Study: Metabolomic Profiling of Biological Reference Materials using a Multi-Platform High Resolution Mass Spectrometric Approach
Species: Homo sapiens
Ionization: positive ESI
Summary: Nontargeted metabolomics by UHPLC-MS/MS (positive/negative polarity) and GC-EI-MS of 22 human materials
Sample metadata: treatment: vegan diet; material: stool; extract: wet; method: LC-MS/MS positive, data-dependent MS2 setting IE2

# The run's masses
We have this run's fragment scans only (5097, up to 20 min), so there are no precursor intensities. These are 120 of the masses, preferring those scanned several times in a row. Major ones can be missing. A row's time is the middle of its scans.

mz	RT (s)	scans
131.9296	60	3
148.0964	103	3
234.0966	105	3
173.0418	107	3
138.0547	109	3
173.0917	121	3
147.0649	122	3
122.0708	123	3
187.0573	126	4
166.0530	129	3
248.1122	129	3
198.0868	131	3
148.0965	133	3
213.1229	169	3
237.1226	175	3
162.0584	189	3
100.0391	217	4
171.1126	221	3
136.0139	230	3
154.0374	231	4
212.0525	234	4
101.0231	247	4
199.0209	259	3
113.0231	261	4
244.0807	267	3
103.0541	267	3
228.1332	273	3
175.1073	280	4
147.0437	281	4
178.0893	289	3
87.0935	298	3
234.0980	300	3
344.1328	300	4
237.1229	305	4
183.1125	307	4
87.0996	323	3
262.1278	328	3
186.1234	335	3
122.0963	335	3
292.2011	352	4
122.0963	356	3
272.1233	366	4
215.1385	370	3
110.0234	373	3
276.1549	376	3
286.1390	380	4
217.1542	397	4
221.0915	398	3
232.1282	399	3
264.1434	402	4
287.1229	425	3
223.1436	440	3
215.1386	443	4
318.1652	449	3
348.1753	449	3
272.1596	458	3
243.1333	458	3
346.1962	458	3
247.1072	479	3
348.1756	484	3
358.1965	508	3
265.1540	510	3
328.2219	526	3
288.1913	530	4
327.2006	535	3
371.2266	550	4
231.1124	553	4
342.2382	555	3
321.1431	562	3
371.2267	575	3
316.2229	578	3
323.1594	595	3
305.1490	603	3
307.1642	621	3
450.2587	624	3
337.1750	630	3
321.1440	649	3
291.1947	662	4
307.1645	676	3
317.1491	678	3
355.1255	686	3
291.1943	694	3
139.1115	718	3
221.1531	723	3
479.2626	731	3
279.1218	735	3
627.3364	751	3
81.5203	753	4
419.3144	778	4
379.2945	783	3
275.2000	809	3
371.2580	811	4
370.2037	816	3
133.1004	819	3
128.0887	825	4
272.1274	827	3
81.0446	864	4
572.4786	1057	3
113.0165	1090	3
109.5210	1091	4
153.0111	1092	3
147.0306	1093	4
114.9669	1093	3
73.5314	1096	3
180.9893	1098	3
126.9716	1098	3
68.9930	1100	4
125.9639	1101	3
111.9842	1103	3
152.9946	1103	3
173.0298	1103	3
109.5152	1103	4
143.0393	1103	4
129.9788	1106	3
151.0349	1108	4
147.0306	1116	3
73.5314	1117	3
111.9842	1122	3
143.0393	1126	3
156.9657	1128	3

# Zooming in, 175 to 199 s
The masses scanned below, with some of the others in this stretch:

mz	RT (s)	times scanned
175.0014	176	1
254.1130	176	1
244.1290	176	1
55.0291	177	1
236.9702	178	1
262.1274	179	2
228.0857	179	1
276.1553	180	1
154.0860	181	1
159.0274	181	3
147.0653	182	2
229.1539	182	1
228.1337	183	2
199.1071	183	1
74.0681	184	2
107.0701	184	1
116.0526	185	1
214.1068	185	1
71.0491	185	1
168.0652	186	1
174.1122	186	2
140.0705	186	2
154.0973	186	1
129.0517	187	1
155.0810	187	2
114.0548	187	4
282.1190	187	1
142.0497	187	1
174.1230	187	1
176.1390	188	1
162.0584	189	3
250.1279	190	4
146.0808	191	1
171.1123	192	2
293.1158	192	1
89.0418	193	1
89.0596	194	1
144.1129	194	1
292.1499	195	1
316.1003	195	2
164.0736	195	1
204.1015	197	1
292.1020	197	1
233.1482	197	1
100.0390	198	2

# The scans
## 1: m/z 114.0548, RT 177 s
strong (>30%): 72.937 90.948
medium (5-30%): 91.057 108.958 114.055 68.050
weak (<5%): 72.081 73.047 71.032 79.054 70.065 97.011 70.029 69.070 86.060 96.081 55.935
Composition C5H8NO2+; not identified further. A better scan would help confirm this. Some main peaks are unassigned, so the spectrum may be mixed.

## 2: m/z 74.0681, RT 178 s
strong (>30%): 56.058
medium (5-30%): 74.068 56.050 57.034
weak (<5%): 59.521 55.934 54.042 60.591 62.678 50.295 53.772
Composition C4H9O+; not identified further. The selected precursor is its M+1 isotope peak.

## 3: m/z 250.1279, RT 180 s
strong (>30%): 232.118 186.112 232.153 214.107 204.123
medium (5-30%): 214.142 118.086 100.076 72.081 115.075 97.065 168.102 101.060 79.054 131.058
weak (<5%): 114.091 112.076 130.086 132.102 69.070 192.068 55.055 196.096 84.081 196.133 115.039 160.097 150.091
C10H20NO6+; most likely C10H19NO6 as [M+H]+. No structure assigned. Class: Carboxylic acids and derivatives.
Peak formulas, by exact mass:
72.081 = C4H10N+
79.054 = C6H7+
97.065 = C6H9O+
100.076 = C5H10NO+
101.060 = C5H9O2+
112.076 = C6H10NO+
114.091 = C6H12NO+
115.075 = C6H11O2+
118.086 = C5H12NO2+
168.102 = C9H14NO2+
186.112 = C9H16NO3+
204.123 = C9H18NO4+
214.107 = C10H16NO4+
232.118 = C10H18NO5+
Candidates for C10H19NO6 [M+H]+, with the chance of each:
0.14 CC(C)C(NCC1(O)OCC(O)C1O)C(=O)O (in silico)
0.13 CC(C)C(NCC(=O)C(O)C(O)CO)C(=O)O
0.04 O=C(O)CCCCNCC1(O)OCC(O)C1O
0.69 not listed

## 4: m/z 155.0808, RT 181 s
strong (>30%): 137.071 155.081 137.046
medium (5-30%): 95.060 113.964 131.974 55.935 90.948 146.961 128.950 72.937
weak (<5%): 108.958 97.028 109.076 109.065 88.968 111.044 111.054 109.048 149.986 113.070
C7H11N2O2+; most likely C7H10N2O2 as [M+H]+. No structure assigned.
Peak formulas, by exact mass:
95.060 = C5H7N2+
137.071 = C7H9N2O+
155.081 = precursor

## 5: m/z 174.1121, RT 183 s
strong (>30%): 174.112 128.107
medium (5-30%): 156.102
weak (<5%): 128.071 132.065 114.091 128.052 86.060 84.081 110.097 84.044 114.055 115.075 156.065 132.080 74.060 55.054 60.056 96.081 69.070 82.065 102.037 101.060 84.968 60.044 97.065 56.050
C8H16NO3+; most likely C8H15NO3 as [M+H]+. No structure assigned.
Peak formulas, by exact mass:
84.044 = C4H6NO+
84.081 = C5H10N+
86.060 = C4H8NO+
110.097 = C7H12N+
114.055 = C5H8NO2+
114.091 = C6H12NO+
128.071 = C6H10NO2+
128.107 = C7H14NO+
132.065 = C5H10NO3+
156.102 = C8H14NO2+
174.112 = precursor
Candidates for C8H15NO3 [M+H]+, with the chance of each:
0.13 3-methyl-2-(2-oxopropylamino)butanoic acid, CC(=O)CNC(C(=O)O)C(C)C
0.05 N-acetyl-l-leucine, CC(=O)NC(CC(C)C)C(=O)O
0.82 not listed

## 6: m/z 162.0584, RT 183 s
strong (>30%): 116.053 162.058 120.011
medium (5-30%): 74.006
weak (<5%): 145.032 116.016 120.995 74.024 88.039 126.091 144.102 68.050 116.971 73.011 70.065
[M+H]+ of C6H11NO2S; best candidate, uncertain: S-allyl-L-cysteine, C=CCSCC(N)C(=O)O. Class: Carboxylic acids and derivatives.
Peak formulas, by exact mass:
74.006 = C2H4NS+
116.053 = C5H10NS+
120.011 = C3H6NO2S+
145.032 = C6H9O2S+
162.058 = precursor
Candidates for C6H11NO2S [M+H]+, with the chance of each:
0.58 S-allyl-L-cysteine, C=CCSCC(N)C(=O)O
0.05 6-methylthiomorpholine-3-carboxylic acid, CC1CNC(C(=O)O)CS1
0.03 5-methylthiomorpholine-3-carboxylic acid, CC1CSCC(C(=O)O)N1
0.34 not listed

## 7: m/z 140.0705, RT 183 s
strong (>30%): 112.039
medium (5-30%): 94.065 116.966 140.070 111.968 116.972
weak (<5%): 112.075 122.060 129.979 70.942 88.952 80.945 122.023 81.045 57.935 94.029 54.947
Composition C7H10NO2+; not identified further.
Peak formulas, by exact mass:
94.065 = C6H8N+
112.039 = C5H6NO2+
140.070 = precursor

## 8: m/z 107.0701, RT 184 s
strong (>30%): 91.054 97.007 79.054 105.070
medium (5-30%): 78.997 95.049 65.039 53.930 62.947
C4H11O3+; most likely C4H10O3 as [M+H]+. No structure assigned. Some main peaks are unassigned, so the spectrum may be mixed.

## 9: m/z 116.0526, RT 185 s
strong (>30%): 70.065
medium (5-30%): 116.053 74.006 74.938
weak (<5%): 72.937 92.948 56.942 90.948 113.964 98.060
Composition C5H10NS+; not identified further. May be an in-source fragment.
Peak formulas, by exact mass:
70.065 = C4H8N+
74.006 = C2H4NS+
116.053 = precursor

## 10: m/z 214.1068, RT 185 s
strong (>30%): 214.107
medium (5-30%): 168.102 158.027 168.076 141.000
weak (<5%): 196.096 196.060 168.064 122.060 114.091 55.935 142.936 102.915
Composition C10H16NO4+; not identified further.

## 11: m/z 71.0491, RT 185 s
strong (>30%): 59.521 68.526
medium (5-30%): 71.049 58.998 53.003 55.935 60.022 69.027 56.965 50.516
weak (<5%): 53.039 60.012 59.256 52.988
Best ion formula, uncertain: C4H7O+. A better scan would help confirm this. Some main peaks are unassigned, so the spectrum may be mixed.

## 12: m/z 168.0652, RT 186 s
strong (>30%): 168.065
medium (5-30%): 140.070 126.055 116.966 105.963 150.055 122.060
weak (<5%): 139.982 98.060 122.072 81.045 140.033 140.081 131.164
C8H10NO3+; most likely C8H9NO3 as [M+H]+. No structure assigned.
Peak formulas, by exact mass:
98.060 = C5H8NO+
122.060 = C7H8NO+
126.055 = C6H8NO2+
140.033 = C6H6NO3+
140.070 = C7H10NO2+
150.055 = C8H8NO2+
168.065 = precursor

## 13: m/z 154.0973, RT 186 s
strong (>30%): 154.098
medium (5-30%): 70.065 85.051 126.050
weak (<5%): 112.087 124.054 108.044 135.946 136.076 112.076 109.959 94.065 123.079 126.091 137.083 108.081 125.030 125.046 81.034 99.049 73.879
Composition C7H12N3O+; not identified further.
Peak formulas, by exact mass:
70.065 = C4H8N+
94.065 = C6H8N+
108.044 = C6H6NO+
112.076 = C6H10NO+
112.087 = C5H10N3+
154.098 = precursor
Candidates for C7H11N3O [M+H]+, with the chance of each:
0.09 N-Acetylhistamine, CC(=O)NCCc1c[nH]cn1
0.09 N=C1NC(=O)CC2CCCN12
0.82 not listed

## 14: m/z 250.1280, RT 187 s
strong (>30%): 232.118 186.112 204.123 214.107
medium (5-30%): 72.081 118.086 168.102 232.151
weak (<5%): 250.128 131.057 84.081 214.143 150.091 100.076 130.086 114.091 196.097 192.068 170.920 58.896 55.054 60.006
C10H20NO6+; most likely C10H19NO6 as [M+H]+. No structure assigned. Class: Carboxylic acids and derivatives.
Peak formulas, by exact mass:
72.081 = C4H10N+
118.086 = C5H12NO2+
168.102 = C9H14NO2+
186.112 = C9H16NO3+
204.123 = C9H18NO4+
214.107 = C10H16NO4+
232.118 = C10H18NO5+
250.128 = precursor
Candidates for C10H19NO6 [M+H]+, with the chance of each:
0.14 CC(C)C(NCC1(O)OCC(O)C1O)C(=O)O (in silico)
0.13 CC(C)C(NCC(=O)C(O)C(O)CO)C(=O)O
0.04 O=C(O)CCCCNCC1(O)OCC(O)C1O
0.69 not listed

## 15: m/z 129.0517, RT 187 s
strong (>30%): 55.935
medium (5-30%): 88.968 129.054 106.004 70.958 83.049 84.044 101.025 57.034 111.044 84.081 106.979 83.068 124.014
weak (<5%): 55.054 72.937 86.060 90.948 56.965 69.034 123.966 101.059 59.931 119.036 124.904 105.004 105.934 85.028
Elutes with scan 8, and together they fit one molecule, C4H10O3, as [M+H]+ there and [M+Na]+ here. The ion is then C4H10NaO3+.

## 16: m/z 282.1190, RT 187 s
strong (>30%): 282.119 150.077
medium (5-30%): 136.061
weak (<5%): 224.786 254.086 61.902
Composition C11H16N5O4+; not identified further.
Peak formulas, by exact mass:
136.061 = C5H6N5+
150.077 = C6H8N5+
282.119 = precursor

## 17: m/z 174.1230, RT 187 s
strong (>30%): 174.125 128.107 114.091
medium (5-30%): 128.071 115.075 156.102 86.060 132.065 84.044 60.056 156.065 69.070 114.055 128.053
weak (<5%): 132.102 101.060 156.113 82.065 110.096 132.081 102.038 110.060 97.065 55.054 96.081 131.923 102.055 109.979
Candidate ion formulas, none certain: C7H16N3O2+, score 0.67. The first would be C7H15N3O2 as [M+H]+. Assuming C7H16N3O2+: fragments: 156.113 C7H14N3O+, 132.102 C6H14NO2+, 128.071 C6H10NO2+, 115.075 C6H11O2+, 114.091 C6H12NO+, 114.055 C5H8NO2+, 110.060 C6H8NO+, 101.060 C5H9O2+, 97.065 C6H9O+, 86.060 C4H8NO+, 84.044 C4H6NO+, 82.065 C5H8N+, 69.070 C5H9+, 55.054 C4H7+.

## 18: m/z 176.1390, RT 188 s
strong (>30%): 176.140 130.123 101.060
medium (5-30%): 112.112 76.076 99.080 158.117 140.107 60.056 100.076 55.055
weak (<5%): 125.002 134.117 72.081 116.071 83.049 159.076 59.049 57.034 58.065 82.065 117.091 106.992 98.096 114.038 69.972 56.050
C7H18N3O2+; most likely C7H17N3O2 as [M+H]+. No structure assigned.

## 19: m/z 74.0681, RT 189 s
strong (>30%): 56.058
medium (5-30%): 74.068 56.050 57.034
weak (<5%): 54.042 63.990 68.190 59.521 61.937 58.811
Composition C4H9O+; not identified further. The selected precursor is its M+1 isotope peak.

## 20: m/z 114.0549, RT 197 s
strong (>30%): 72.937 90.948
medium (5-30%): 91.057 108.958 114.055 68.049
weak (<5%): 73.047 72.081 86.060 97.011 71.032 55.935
Composition C5H8NO2+; not identified further. A better scan would help confirm this. Some main peaks are unassigned, so the spectrum may be mixed.

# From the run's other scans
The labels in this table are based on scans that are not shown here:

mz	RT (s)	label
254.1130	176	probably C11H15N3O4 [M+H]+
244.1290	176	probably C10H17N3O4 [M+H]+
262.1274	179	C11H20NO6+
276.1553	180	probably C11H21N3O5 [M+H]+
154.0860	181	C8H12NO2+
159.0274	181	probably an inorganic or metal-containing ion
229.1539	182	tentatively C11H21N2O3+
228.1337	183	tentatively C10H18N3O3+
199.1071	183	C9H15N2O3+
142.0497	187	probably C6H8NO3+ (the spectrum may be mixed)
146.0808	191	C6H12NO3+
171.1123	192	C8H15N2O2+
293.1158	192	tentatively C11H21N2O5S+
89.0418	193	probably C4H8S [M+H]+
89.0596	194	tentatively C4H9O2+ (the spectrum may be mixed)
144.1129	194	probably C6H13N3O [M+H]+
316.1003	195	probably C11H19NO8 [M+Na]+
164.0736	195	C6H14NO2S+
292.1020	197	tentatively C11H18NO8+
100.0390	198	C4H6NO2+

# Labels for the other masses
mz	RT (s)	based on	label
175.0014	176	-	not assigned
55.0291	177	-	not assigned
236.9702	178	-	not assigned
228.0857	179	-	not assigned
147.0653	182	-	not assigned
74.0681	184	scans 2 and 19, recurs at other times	perhaps an isotope peak of C4H9O+ (perhaps background, or a peak's tail)
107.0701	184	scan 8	probably C4H10O3 [M+H]+ (the spectrum may be mixed)
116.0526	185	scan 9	C5H10NS+
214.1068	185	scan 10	probably C10H16NO4+
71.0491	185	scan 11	tentatively C4H7O+ (the spectrum may be mixed)
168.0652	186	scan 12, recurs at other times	probably C8H9NO3 [M+H]+ (perhaps background, or a peak's tail)
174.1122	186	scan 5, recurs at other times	probably C8H15NO3 [M+H]+ (perhaps background, or a peak's tail)
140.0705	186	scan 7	C7H10NO2+
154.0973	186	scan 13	C7H12N3O+
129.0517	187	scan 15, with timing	probably [M+Na]+ of the molecule that gives 107.0701 (C4H10O3)
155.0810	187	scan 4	probably C7H10N2O2 [M+H]+
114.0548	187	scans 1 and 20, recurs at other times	probably C5H8NO2+ (the spectrum may be mixed) (perhaps background, or a peak's tail)
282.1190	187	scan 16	C11H16N5O4+
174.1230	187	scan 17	not assigned
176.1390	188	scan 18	probably C7H17N3O2 [M+H]+
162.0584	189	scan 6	tentatively S-allyl-L-cysteine, C6H11NO2S [M+H]+
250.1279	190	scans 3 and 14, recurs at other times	probably C10H19NO6 [M+H]+ (perhaps background, or a peak's tail)
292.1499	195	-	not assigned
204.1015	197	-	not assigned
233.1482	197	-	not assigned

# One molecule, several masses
- At 184 s, 2 masses probably come from one molecule, C4H10O3: 107.0701 [M+H]+ and 129.0517 [M+Na]+.